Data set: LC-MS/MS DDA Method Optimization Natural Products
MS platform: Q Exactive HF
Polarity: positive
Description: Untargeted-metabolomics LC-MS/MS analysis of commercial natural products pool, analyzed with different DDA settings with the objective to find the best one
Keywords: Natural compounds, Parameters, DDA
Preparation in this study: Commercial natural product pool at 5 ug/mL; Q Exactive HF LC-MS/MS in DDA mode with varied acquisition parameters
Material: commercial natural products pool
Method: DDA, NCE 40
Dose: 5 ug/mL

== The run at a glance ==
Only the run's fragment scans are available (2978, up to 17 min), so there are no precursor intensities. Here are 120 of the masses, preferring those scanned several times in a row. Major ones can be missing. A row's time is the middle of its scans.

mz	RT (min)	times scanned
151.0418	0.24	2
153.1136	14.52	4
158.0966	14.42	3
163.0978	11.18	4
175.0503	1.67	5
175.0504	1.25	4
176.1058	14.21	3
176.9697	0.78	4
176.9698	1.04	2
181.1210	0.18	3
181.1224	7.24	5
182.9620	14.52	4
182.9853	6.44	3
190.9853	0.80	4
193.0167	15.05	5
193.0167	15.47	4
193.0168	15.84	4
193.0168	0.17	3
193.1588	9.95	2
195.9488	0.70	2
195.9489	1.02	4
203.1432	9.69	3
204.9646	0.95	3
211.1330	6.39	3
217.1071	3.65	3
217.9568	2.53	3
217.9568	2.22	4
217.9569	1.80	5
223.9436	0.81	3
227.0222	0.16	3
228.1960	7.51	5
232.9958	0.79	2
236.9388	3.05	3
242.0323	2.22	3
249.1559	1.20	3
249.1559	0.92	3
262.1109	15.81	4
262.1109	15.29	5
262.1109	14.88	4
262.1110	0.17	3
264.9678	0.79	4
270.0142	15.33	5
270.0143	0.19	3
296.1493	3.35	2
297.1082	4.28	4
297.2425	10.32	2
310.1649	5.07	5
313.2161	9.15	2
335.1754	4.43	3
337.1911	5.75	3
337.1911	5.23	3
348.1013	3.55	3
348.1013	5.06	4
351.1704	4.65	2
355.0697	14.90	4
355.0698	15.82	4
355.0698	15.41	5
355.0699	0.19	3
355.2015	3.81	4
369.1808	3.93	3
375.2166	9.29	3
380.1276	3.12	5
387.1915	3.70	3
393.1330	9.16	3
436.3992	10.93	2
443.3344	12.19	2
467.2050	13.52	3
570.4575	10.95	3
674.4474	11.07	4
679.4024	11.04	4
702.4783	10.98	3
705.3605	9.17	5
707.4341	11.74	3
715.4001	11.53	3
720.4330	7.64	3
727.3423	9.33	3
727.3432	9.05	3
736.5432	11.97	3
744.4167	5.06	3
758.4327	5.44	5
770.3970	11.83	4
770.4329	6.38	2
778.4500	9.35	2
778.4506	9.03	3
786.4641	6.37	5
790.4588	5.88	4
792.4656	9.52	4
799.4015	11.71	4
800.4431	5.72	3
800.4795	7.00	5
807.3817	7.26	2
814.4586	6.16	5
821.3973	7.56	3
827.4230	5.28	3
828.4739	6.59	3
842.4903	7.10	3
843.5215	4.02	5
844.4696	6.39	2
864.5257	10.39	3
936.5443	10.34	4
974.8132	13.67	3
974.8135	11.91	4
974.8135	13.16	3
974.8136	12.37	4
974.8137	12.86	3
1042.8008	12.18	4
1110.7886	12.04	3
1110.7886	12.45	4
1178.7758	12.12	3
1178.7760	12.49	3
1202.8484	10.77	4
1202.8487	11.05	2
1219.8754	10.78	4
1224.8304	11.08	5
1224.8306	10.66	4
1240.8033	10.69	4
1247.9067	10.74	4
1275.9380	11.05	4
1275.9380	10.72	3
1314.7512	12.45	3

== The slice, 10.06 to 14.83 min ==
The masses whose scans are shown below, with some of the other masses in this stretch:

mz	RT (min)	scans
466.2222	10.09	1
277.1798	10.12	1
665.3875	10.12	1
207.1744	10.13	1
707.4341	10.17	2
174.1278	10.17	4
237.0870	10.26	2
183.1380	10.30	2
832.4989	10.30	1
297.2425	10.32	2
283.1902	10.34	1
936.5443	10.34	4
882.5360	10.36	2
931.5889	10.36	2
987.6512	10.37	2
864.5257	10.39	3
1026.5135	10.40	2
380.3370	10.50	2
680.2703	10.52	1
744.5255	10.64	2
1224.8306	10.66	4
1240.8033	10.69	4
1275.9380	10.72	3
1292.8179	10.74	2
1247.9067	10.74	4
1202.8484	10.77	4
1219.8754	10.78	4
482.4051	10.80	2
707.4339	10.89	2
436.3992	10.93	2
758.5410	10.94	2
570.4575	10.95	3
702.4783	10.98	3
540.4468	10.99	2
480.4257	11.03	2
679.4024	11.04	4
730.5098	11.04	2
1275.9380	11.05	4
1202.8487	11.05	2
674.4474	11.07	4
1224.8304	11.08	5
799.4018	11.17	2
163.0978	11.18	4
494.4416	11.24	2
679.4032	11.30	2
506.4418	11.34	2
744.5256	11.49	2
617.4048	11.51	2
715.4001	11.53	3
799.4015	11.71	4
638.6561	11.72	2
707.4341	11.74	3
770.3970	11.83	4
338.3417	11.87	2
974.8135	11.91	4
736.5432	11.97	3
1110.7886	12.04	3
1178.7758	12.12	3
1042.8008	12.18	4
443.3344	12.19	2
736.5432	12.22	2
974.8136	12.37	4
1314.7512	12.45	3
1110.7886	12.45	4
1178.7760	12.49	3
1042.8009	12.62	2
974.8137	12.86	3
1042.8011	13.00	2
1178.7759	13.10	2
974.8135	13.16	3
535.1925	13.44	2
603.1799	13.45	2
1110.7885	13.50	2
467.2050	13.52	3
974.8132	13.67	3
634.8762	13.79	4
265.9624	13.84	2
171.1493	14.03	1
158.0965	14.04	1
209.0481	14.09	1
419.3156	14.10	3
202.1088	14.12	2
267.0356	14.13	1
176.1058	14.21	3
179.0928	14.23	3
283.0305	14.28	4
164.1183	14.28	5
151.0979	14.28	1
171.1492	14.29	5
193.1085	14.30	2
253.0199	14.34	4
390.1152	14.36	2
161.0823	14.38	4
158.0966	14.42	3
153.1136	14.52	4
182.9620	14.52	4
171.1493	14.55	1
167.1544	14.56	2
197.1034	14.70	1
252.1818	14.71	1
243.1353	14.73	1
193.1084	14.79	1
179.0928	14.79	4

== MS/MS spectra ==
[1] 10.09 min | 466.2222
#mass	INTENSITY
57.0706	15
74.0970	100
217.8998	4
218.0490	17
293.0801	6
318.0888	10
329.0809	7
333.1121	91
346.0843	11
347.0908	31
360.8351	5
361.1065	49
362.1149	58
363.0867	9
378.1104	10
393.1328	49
Ion C27H32NO6+, likely [M+H]+ of C27H31NO6; structure open.
Peak formulas, by exact mass:
  393.1328: C23H21O6+ loss of C4H11N
  362.1149: C22H18O5+•
  333.1121: C21H17O4+ loss of C6H15NO2
  74.0970: C4H12N+
  57.0706: C4H9+

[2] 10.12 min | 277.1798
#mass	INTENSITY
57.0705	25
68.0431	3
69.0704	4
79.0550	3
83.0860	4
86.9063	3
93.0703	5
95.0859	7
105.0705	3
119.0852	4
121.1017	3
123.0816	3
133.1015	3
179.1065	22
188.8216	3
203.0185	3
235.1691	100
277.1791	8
Ion C17H25O3+, likely [M+H]+ of C17H24O3; structure open.
Peak formulas, by exact mass:
  277.1791: precursor
  235.1691: C15H23O2+ loss of C2H2O
  179.1065: C11H15O2+ loss of C6H10O
  95.0859: C7H11+ loss of C10H14O3
  93.0703: C7H9+ loss of C10H16O3
  57.0705: C4H9+
Ranked candidates for C17H24O3 [M+H]+:
  (2,6-ditert-butyl-4-formylphenyl) acetate, CC(=O)Oc1c(C(C)(C)C)cc(C=O)cc1C(C)(C)C 0.34
  (2,4-ditert-butyl-6-formylphenyl) acetate, CC(=O)Oc1c(C=O)cc(C(C)(C)C)cc1C(C)(C)C 0.05
  (3,6-ditert-butyl-2-formylphenyl) acetate, CC(=O)Oc1c(C(C)(C)C)ccc(C(C)(C)C)c1C=O 0.03
  CC(=O)OC=C1C=C(C(C)(C)C)C(=O)C(C(C)(C)C)=C1 0.03
  something else 0.55

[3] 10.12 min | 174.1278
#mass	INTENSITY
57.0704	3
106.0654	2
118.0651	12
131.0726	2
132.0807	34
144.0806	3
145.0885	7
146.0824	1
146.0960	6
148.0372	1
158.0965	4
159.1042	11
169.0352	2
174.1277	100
Likely 2,2,4-Trimethyl-1,2-dihydroquinoline, CC1=CC(C)(C)Nc2ccccc21 or a close isomer (C12H15N, [M+H]+). Likely class: Quinolines and derivatives.
Peak formulas, by exact mass:
  174.1277: precursor
  159.1042: C11H13N+•
  158.0965: C11H12N+ loss of CH4
  146.0960: C10H12N+ loss of C2H4
  145.0885: C10H11N+•
  144.0806: C10H10N+ loss of C2H6
  132.0807: C9H10N+ loss of C3H6
  118.0651: C8H8N+ loss of C4H8
  106.0654: C7H8N+ loss of C5H8
  57.0704: C4H9+ loss of C8H7N
Ranked candidates for C12H15N [M+H]+:
  2,2,4-Trimethyl-1,2-dihydroquinoline, CC1=CC(C)(C)Nc2ccccc21 0.48
  something else 0.52

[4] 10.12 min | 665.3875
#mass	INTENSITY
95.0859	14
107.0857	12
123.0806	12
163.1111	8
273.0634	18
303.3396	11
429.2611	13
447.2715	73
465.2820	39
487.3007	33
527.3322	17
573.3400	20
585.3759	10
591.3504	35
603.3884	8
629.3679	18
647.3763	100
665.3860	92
[M+Na]+ of C34H58O11; a weak lead is 3-O-Demethylmonensin B, CC1CC(C)C(O)(CO)OC1C1CC(C)C(C2(C)CCC(C3(C)CCC4(CC(O)C(C)C(C(C)C(O)C(C)C(=O)O)O4)O3)O2)O1 or something close to it.
Peak formulas, by exact mass:
  665.3860: precursor
  647.3763: C34H56NaO10+ loss of H2O
  603.3884: C33H56NaO8+ loss of CH2O3
  591.3504: C31H52NaO9+ loss of C3H6O2
  585.3759: C33H54NaO7+ loss of CH4O4
  573.3400: C31H50NaO8+ loss of C3H8O3
  465.2820: C24H42NaO7+
  447.2715: C24H40NaO6+
  429.2611: C24H38NaO5+
  163.1111: C11H15O+
  123.0806: C8H11O+
  107.0857: C8H11+
  95.0859: C7H11+
Ranked candidates for C34H58O11 [M+Na]+:
  3-O-Demethylmonensin B, CC1CC(C)C(O)(CO)OC1C1CC(C)C(C2(C)CCC(C3(C)CCC4(CC(O)C(C)C(C(C)C(O)C(C)C(=O)O)O4)O3)O2)O1 0.27
  something else 0.73

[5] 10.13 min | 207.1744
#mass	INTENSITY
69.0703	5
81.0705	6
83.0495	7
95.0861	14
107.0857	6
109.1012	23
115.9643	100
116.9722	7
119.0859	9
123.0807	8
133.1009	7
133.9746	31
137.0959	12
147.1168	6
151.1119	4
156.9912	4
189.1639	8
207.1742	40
Ion C14H23O+, likely [M+H]+ of C14H22O; structure open. Much of the strong signal is not assigned to this ion.

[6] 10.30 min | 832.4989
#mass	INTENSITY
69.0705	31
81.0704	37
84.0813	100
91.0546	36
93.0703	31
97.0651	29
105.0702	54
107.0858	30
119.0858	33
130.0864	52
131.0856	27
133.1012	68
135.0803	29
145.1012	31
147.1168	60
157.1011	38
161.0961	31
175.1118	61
Low-mass fragments fit 157.1011 C12H13+, 147.1168 C11H15+, 145.1012 C11H13+, 135.0803 C9H11O+, 133.1012 C10H13+, 131.0856 C10H11+, 130.0864 C6H12NO2+, 119.0858 C9H11+, 107.0858 C8H11+, 105.0702 C8H9+, 97.0651 C6H9O+, 93.0703 C7H9+, 91.0546 C7H7+, 84.0813 C5H10N+, 81.0704 C6H9+. Formula: undetermined. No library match.

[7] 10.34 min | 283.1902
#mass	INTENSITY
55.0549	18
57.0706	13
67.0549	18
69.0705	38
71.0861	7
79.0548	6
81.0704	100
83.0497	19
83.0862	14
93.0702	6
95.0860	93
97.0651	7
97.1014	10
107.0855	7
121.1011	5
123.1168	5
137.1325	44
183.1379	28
Ion C16H27O4+, likely [M+H]+ of C16H26O4; structure open.
Peak formulas, by exact mass:
  183.1379: C11H19O2+ loss of C5H8O2
  137.1325: C10H17+ loss of C6H10O4
  123.1168: C9H15+ loss of C7H12O4
  121.1011: C9H13+ loss of C7H14O4
  107.0855: C8H11+ loss of C8H16O4
  97.1014: C7H13+ loss of C9H14O4
  97.0651: C6H9O+ loss of C10H18O3
  95.0860: C7H11+ loss of C9H16O4
  93.0702: C7H9+ loss of C9H18O4
  83.0862: C6H11+
  83.0497: C5H7O+
  81.0704: C6H9+
  79.0548: C6H7+
  71.0861: C5H11+
  69.0705: C5H9+
  67.0549: C5H7+
  57.0706: C4H9+
  55.0549: C4H7+

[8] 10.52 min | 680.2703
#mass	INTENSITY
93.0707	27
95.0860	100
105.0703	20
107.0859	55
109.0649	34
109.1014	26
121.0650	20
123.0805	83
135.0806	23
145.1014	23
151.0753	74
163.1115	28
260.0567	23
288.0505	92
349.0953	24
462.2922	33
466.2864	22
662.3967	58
The ion is C36H42NO12+.
Peak formulas, by exact mass:
  466.2864: C33H38O2+•
  349.0953: C20H15NO5+•
  288.0505: C14H10NO6+
  260.0567: C13H10NO5+
  163.1115: C11H15O+
  151.0753: C9H11O2+
  145.1014: C11H13+
  135.0806: C9H11O+
  123.0805: C8H11O+
  121.0650: C8H9O+
  109.1014: C8H13+
  109.0649: C7H9O+
  107.0859: C8H11+
  105.0703: C8H9+
  95.0860: C7H11+
  93.0707: C7H9+

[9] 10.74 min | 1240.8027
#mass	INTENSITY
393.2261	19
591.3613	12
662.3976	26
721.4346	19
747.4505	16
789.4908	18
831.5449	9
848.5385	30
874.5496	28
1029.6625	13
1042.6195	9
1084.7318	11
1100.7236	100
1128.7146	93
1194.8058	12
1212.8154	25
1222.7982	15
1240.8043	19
Ion C62H111KN11O12+, likely [M+K]+ of C62H111N11O12; structure open.
Peak formulas, by exact mass:
  1240.8043: precursor
  1222.7982: C62H109KN11O11+ loss of H2O
  1128.7146: C55H99KN11O11+ loss of C7H12O
  1042.6195: C52H89KN7O12+ loss of C10H22N4

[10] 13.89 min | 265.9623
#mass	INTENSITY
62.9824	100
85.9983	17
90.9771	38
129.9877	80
Reads as inorganic or metal-containing ion.

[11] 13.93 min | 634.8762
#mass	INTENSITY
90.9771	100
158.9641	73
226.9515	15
Reads as salt cluster ion.

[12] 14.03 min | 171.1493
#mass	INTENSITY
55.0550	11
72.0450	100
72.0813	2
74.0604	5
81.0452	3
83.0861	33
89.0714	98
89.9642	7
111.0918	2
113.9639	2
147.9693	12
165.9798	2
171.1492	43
Ion C9H19N2O+, likely [M+H]+ of C9H18N2O; structure open.
Peak formulas, by exact mass:
  171.1492: precursor
  89.0714: C3H9N2O+ loss of C6H10
  83.0861: C6H11+ loss of C3H8N2O
  74.0604: C3H8NO+ loss of C6H11N
  72.0450: C3H6NO+ loss of C6H13N
  55.0550: C4H7+ loss of C5H12N2O
Ranked candidates for C9H18N2O [M+H]+:
  3-Cyclohexyl-1,1-dimethylurea, CN(C)C(=O)NC1CCCCC1 0.15
  something else 0.85

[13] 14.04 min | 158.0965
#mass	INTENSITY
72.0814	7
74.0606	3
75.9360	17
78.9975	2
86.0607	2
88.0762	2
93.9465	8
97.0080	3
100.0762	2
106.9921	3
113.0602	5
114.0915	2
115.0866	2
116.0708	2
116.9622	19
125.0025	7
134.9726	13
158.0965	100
Ion formula probably C11H12N+. A better scan would help confirm this.

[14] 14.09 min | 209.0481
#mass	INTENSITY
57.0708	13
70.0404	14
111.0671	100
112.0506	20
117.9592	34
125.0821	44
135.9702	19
Reads as siloxane background ion. A better scan would help confirm this.

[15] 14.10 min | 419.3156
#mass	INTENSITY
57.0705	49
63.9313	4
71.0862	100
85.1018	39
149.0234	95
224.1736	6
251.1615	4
Ion C26H43O4+, likely [M+H]+ of C26H42O4; structure open.
Peak formulas, by exact mass:
  149.0234: C8H5O3+
  85.1018: C6H13+
  71.0862: C5H11+
  57.0705: C4H9+

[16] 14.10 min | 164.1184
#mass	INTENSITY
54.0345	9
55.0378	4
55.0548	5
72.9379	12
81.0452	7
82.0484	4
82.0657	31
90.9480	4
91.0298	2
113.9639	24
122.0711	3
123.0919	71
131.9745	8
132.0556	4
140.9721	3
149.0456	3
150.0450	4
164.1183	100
The ion is C9H14N3+. A better scan would help confirm this.
Peak formulas, by exact mass:
  164.1183: precursor
  123.0919: C7H11N2+ loss of C2H3N
  82.0657: C5H8N+ loss of C4H6N2
  81.0452: C4H5N2+ loss of C5H9N
  55.0548: C4H7+ loss of C5H7N3
  54.0345: C3H4N+ loss of C6H10N2

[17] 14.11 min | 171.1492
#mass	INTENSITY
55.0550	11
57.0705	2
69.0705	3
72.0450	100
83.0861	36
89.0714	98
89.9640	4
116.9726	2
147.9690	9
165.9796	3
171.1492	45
Ion C9H19N2O+, likely [M+H]+ of C9H18N2O; structure open.
Peak formulas, by exact mass:
  171.1492: precursor
  89.0714: C3H9N2O+ loss of C6H10
  83.0861: C6H11+ loss of C3H8N2O
  72.0450: C3H6NO+ loss of C6H13N
  55.0550: C4H7+ loss of C5H12N2O
Ranked candidates for C9H18N2O [M+H]+:
  3-Cyclohexyl-1,1-dimethylurea, CN(C)C(=O)NC1CCCCC1 0.15
  something else 0.85

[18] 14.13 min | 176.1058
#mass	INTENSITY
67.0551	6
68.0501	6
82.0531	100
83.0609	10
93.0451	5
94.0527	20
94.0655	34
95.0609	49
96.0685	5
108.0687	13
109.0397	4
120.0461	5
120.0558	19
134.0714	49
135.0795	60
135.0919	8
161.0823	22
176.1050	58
Low-mass fragments fit 161.0823 C8H9N4+, 135.0919 C8H11N2+, 134.0714 C7H8N3+, 120.0558 C6H6N3+, 94.0655 C6H8N+. Formula: undetermined. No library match.

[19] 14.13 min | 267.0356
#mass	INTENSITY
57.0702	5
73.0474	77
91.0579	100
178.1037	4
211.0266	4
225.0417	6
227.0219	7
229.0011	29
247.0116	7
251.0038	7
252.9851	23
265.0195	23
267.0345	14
Reads as metal adduct ion. A better scan would help confirm this.

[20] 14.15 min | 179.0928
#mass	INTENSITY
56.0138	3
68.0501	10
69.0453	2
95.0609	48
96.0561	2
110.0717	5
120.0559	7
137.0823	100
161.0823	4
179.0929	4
The ion is C8H11N4O+.
Peak formulas, by exact mass:
  179.0929: precursor
  137.0823: C6H9N4+ loss of C2H2O
  120.0559: C6H6N3+ loss of C2H5NO
  110.0717: C5H8N3+ loss of C3H3NO
  95.0609: C5H7N2+ loss of C3H4N2O
  68.0501: C4H6N+ loss of C4H5N3O

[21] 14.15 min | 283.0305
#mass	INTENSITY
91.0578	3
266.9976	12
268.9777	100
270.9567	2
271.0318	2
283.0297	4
Reads as inorganic or metal-containing ion.

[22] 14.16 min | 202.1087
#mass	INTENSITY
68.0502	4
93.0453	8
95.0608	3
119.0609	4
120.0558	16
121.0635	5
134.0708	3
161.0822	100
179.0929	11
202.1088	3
The ion is C10H12N5+.
Peak formulas, by exact mass:
  202.1088: precursor
  161.0822: C8H9N4+ loss of C2H3N
  120.0558: C6H6N3+ loss of C4H6N2
  93.0453: C5H5N2+ loss of C5H7N3
  68.0502: C4H6N+ loss of C6H6N4

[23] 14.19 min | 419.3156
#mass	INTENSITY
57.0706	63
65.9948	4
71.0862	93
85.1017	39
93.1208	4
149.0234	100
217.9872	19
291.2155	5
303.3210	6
Ion C26H43O4+, likely [M+H]+ of C26H42O4; structure open.
Peak formulas, by exact mass:
  149.0234: C8H5O3+
  85.1017: C6H13+
  71.0862: C5H11+
  57.0706: C4H9+

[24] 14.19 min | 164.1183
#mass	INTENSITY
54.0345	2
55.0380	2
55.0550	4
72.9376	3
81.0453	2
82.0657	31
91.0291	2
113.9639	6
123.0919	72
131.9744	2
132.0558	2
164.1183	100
The ion is C9H14N3+.
Peak formulas, by exact mass:
  164.1183: precursor
  123.0919: C7H11N2+ loss of C2H3N
  82.0657: C5H8N+ loss of C4H6N2
  55.0550: C4H7+ loss of C5H7N3

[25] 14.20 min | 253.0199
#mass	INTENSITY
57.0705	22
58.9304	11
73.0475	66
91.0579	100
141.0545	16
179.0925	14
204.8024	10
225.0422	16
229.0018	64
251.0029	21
Probably not a sample metabolite as such: iron adduct ion, FeC7H17O4S+.

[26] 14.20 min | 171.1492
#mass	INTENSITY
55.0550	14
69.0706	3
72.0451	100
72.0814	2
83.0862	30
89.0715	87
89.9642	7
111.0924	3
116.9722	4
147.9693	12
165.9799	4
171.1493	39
Ion C9H19N2O+, likely [M+H]+ of C9H18N2O; structure open.
Peak formulas, by exact mass:
  171.1493: precursor
  89.0715: C3H9N2O+ loss of C6H10
  83.0862: C6H11+ loss of C3H8N2O
  72.0451: C3H6NO+ loss of C6H13N
  55.0550: C4H7+ loss of C5H12N2O
Ranked candidates for C9H18N2O [M+H]+:
  3-Cyclohexyl-1,1-dimethylurea, CN(C)C(=O)NC1CCCCC1 0.15
  something else 0.85

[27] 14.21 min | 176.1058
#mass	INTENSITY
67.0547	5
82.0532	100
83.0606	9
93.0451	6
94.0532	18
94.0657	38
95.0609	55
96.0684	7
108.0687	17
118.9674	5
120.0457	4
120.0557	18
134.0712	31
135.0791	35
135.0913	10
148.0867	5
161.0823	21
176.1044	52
Low-mass fragments fit 161.0823 C8H9N4+, 134.0712 C7H8N3+, 120.0557 C6H6N3+, 94.0657 C6H8N+, 67.0547 C5H7+. Formula: undetermined. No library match.

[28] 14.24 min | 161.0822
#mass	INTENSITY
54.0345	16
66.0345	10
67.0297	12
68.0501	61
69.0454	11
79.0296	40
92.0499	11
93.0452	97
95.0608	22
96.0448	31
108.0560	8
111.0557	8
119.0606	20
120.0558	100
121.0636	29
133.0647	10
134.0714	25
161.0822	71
The ion is C8H9N4+.
Peak formulas, by exact mass:
  161.0822: precursor
  134.0714: C7H8N3+ loss of HCN
  121.0636: C6H7N3+•
  120.0558: C6H6N3+ loss of C2H3N
  119.0606: C7H7N2+ loss of CH2N2
  108.0560: C5H6N3+ loss of C3H3N
  95.0608: C5H7N2+ loss of C3H2N2
  93.0452: C5H5N2+ loss of C3H4N2
  92.0499: C6H6N+ loss of C2H3N3
  79.0296: C4H3N2+ loss of C4H6N2
  69.0454: C3H5N2+ loss of C5H4N2
  68.0501: C4H6N+ loss of C4H3N3
  67.0297: C3H3N2+ loss of C5H6N2
  66.0345: C4H4N+ loss of C4H5N3
  54.0345: C3H4N+ loss of C5H5N3

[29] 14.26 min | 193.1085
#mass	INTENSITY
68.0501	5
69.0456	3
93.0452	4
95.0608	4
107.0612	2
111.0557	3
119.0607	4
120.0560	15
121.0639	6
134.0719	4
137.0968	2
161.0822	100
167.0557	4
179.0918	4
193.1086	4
Ion C9H13N4O+, likely [M+H]+ of C9H12N4O; structure open.
Peak formulas, by exact mass:
  193.1086: precursor
  161.0822: C8H9N4+ loss of CH4O
  134.0719: C7H8N3+ loss of C2H5NO
  120.0560: C6H6N3+ loss of C3H7NO
  119.0607: C7H7N2+ loss of C2H6N2O
  68.0501: C4H6N+ loss of C5H7N3O

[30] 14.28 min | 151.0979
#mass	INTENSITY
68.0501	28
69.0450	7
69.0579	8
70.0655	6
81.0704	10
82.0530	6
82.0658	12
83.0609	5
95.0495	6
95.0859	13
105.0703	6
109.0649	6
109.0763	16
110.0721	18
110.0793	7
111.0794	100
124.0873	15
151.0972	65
The ion is C7H11N4+.
Peak formulas, by exact mass:
  151.0972: precursor
  124.0873: C6H10N3+ loss of HCN
  110.0721: C5H8N3+ loss of C2H3N
  109.0763: C6H9N2+ loss of CH2N2
  83.0609: C4H7N2+ loss of C3H4N2
  82.0658: C5H8N+ loss of C2H3N3
  70.0655: C4H8N+ loss of C3H3N3
  69.0450: C3H5N2+ loss of C4H6N2
  68.0501: C4H6N+ loss of C3H5N3

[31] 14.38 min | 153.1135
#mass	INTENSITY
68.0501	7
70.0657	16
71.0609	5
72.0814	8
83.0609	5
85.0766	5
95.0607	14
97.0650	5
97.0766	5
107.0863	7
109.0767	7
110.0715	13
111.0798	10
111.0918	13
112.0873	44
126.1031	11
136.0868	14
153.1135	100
The ion is C7H13N4+.
Peak formulas, by exact mass:
  153.1135: precursor
  136.0868: C7H10N3+ loss of NH3
  126.1031: C6H12N3+ loss of HCN
  112.0873: C5H10N3+ loss of C2H3N
  111.0918: C6H11N2+ loss of CH2N2
  110.0715: C5H8N3+ loss of C2H5N
  109.0767: C6H9N2+ loss of CH4N2
  97.0766: C5H9N2+ loss of C2H4N2
  95.0607: C5H7N2+ loss of C2H6N2
  85.0766: C4H9N2+ loss of C3H4N2
  83.0609: C4H7N2+ loss of C3H6N2
  72.0814: C4H10N+ loss of C3H3N3
  71.0609: C3H7N2+ loss of C4H6N2
  70.0657: C4H8N+ loss of C3H5N3
  68.0501: C4H6N+ loss of C3H7N3

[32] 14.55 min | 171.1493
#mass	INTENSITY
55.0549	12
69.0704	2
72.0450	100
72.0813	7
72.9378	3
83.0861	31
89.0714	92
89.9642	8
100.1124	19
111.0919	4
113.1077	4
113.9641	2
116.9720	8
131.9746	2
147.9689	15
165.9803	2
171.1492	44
Ion C9H19N2O+, likely [M+H]+ of C9H18N2O; structure open.
Peak formulas, by exact mass:
  171.1492: precursor
  113.1077: C6H13N2+ loss of C3H6O
  100.1124: C6H14N+ loss of C3H5NO
  89.0714: C3H9N2O+ loss of C6H10
  83.0861: C6H11+ loss of C3H8N2O
  72.0813: C4H10N+ loss of C5H9NO
  72.0450: C3H6NO+ loss of C6H13N
  55.0549: C4H7+ loss of C5H12N2O
Ranked candidates for C9H18N2O [M+H]+:
  3-Cyclohexyl-1,1-dimethylurea, CN(C)C(=O)NC1CCCCC1 0.28
  something else 0.72

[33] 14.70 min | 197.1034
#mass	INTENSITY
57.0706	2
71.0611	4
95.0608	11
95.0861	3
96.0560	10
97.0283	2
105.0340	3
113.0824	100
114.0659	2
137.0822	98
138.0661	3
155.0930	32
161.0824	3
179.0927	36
Ion C8H13N4O2+, likely [M+H]+ of C8H12N4O2; structure open.
Peak formulas, by exact mass:
  179.0927: C8H11N4O+ loss of H2O
  155.0930: C6H11N4O+ loss of C2H2O
  137.0822: C6H9N4+ loss of C2H4O2
  113.0824: C4H9N4+ loss of C4H4O2
  96.0560: C4H6N3+ loss of C4H7NO2
  95.0608: C5H7N2+ loss of C3H6N2O2
  71.0611: C3H7N2+ loss of C5H6N2O2

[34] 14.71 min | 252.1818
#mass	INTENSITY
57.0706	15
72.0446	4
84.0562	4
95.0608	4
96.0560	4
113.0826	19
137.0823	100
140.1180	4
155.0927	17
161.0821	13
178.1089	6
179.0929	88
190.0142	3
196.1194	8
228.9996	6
Ion C12H22N5O+, likely [M+H]+ of C12H21N5O; structure open.
Peak formulas, by exact mass:
  196.1194: C8H14N5O+ loss of C4H8
  179.0929: C8H11N4O+ loss of C4H11N
  178.1089: C8H12N5+ loss of C4H10O
  155.0927: C6H11N4O+ loss of C6H11N
  137.0823: C6H9N4+ loss of C6H13NO
  113.0826: C4H9N4+ loss of C8H13NO
  57.0706: C4H9+ loss of C8H13N5O

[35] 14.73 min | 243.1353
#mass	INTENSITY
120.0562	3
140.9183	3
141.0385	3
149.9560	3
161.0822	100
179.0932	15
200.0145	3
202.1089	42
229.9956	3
The ion is C12H15N6+.
Peak formulas, by exact mass:
  202.1089: C10H12N5+ loss of C2H3N
  161.0822: C8H9N4+ loss of C4H6N2

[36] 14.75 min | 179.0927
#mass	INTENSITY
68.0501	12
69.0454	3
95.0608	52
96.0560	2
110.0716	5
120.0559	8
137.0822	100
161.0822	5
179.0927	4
The ion is C8H11N4O+.
Peak formulas, by exact mass:
  179.0927: precursor
  161.0822: C8H9N4+ loss of H2O
  137.0822: C6H9N4+ loss of C2H2O
  120.0559: C6H6N3+ loss of C2H5NO
  110.0716: C5H8N3+ loss of C3H3NO
  95.0608: C5H7N2+ loss of C3H4N2O
  68.0501: C4H6N+ loss of C4H5N3O

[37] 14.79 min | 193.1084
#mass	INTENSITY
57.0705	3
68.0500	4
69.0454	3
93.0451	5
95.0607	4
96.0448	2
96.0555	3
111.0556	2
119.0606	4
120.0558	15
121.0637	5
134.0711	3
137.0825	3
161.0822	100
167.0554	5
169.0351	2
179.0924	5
Ion C9H13N4O+, likely [M+H]+ of C9H12N4O; structure open.
Peak formulas, by exact mass:
  179.0924: C8H11N4O+ loss of CH2
  161.0822: C8H9N4+ loss of CH4O
  120.0558: C6H6N3+ loss of C3H7NO
  95.0607: C5H7N2+ loss of C4H6N2O
  93.0451: C5H5N2+ loss of C4H8N2O
  68.0500: C4H6N+ loss of C5H7N3O

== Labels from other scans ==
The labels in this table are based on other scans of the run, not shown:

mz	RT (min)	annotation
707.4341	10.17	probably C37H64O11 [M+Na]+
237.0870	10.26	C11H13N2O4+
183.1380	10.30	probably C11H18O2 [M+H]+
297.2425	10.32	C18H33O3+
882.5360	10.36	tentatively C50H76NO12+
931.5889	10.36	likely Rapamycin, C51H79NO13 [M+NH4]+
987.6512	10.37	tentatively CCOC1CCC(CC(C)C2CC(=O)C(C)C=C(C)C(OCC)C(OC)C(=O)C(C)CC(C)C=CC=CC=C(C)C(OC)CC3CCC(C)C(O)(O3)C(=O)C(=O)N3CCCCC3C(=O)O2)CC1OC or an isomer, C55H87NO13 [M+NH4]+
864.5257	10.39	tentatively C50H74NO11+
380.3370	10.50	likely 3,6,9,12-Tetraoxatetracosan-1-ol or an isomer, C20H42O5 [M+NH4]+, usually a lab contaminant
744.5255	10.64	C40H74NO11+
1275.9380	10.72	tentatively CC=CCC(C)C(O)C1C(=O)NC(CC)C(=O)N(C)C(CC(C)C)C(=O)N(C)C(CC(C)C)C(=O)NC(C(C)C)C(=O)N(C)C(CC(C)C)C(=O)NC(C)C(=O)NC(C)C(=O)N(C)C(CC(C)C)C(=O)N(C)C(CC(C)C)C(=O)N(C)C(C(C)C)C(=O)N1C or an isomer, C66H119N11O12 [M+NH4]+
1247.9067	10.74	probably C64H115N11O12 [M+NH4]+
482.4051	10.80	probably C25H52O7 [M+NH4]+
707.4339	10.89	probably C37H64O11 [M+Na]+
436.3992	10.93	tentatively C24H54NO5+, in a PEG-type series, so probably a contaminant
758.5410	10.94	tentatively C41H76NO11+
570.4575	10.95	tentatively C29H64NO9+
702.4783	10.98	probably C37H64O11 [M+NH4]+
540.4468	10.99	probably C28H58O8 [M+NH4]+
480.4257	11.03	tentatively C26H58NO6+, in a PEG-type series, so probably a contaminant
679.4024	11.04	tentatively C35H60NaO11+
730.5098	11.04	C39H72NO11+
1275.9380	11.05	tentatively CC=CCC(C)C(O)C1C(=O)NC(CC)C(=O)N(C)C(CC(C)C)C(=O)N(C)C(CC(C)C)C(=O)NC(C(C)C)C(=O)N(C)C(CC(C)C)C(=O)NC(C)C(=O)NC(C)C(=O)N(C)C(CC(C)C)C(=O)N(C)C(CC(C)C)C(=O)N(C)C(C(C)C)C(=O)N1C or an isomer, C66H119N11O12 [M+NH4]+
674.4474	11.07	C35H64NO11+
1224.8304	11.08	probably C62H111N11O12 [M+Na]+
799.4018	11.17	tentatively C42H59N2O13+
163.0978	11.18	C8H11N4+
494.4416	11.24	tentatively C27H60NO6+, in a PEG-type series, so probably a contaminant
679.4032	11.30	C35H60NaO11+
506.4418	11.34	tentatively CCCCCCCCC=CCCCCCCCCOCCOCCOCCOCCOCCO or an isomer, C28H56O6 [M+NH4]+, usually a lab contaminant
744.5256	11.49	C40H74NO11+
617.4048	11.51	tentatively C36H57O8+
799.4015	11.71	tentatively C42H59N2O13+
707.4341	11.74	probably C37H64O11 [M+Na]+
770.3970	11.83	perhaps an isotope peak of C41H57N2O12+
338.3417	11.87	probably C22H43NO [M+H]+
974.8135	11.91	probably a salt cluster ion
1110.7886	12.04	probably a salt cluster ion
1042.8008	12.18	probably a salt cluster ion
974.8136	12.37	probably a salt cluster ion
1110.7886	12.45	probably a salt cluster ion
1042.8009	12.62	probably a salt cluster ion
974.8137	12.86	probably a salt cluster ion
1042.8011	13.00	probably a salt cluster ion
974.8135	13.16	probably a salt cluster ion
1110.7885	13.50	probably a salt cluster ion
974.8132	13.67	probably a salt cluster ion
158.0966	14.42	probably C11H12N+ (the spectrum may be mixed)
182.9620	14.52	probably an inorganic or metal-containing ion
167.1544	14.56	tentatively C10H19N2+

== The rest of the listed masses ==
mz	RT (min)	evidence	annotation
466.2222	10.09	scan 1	probably C27H31NO6 [M+H]+
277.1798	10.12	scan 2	probably C17H24O3 [M+H]+
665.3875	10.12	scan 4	tentatively 3-O-Demethylmonensin B or an isomer, C34H58O11 [M+Na]+
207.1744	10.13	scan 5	probably C14H22O [M+H]+ (the spectrum may be mixed)
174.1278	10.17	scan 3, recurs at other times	likely 2,2,4-Trimethyl-1,2-dihydroquinoline or an isomer, C12H15N [M+H]+, usually a lab contaminant (perhaps background, or a peak's tail)
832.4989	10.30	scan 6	unassigned
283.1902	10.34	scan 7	probably C16H26O4 [M+H]+
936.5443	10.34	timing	probably [M+Na]+ of the molecule that gives 931.5889 (likely Rapamycin)
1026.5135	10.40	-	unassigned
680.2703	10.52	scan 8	C36H42NO12+
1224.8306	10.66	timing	probably [M+Na]+ of the molecule that gives 1240.8033 (C62H111N11O12)
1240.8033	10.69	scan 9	probably C62H111N11O12 [M+K]+
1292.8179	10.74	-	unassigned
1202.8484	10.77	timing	probably [M+H]+ of the molecule that gives 1240.8033 (C62H111N11O12)
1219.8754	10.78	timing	probably [M+NH4]+ of the molecule that gives 1240.8033 (C62H111N11O12)
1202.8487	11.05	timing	probably [M+H]+ of the molecule that gives 1224.8304 (C62H111N11O12)
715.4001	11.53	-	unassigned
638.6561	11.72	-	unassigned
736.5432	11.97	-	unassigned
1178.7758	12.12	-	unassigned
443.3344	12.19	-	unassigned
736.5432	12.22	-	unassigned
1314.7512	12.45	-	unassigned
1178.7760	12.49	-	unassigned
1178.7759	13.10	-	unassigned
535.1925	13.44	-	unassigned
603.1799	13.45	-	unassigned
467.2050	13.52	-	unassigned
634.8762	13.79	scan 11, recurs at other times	probably a salt cluster ion (perhaps background, or a peak's tail)
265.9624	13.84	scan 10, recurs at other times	probably an inorganic or metal-containing ion (perhaps background, or a peak's tail)
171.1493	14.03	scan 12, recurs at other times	probably C9H18N2O [M+H]+ (perhaps background, or a peak's tail)
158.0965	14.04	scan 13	tentatively C11H12N+
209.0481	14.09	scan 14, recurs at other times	probably a siloxane background ion (perhaps background, or a peak's tail)
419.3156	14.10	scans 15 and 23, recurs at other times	probably C26H42O4 [M+H]+ (perhaps background, or a peak's tail)
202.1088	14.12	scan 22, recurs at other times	C10H12N5+ (perhaps background, or a peak's tail)
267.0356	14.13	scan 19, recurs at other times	probably a metal adduct ion (perhaps background, or a peak's tail)
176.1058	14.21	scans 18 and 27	unassigned
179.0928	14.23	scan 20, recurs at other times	C8H11N4O+ (perhaps background, or a peak's tail)
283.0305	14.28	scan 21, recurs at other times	probably an inorganic or metal-containing ion (perhaps background, or a peak's tail)
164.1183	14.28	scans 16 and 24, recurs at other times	probably C9H14N3+ (perhaps background, or a peak's tail)
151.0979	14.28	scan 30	C7H11N4+
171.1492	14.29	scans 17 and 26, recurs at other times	probably C9H18N2O [M+H]+ (perhaps background, or a peak's tail)
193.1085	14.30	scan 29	probably C9H12N4O [M+H]+
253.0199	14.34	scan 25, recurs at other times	probably an iron adduct ion (perhaps background, or a peak's tail)
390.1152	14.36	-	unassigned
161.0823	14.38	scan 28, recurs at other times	C8H9N4+ (perhaps background, or a peak's tail)
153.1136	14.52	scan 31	C7H13N4+
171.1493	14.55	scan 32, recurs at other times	probably C9H18N2O [M+H]+ (perhaps background, or a peak's tail)
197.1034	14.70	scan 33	probably C8H12N4O2 [M+H]+
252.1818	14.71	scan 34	probably C12H21N5O [M+H]+
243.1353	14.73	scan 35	C12H15N6+
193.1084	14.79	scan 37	probably C9H12N4O [M+H]+
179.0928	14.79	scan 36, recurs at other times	C8H11N4O+ (perhaps background, or a peak's tail)

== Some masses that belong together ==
- At 10.36 min, 2 masses probably come from one molecule, likely Rapamycin (C51H79NO13): 931.5889 [M+NH4]+ and 936.5443 [M+Na]+.
- At 10.69 min, 4 masses probably come from one molecule, C62H111N11O12: 1240.8033 [M+K]+, 1202.8484 [M+H]+, 1224.8306 [M+Na]+ and 1219.8754 [M+NH4]+.
- At 11.08 min, 2 masses probably come from one molecule, C62H111N11O12: 1224.8304 [M+Na]+ and 1202.8487 [M+H]+.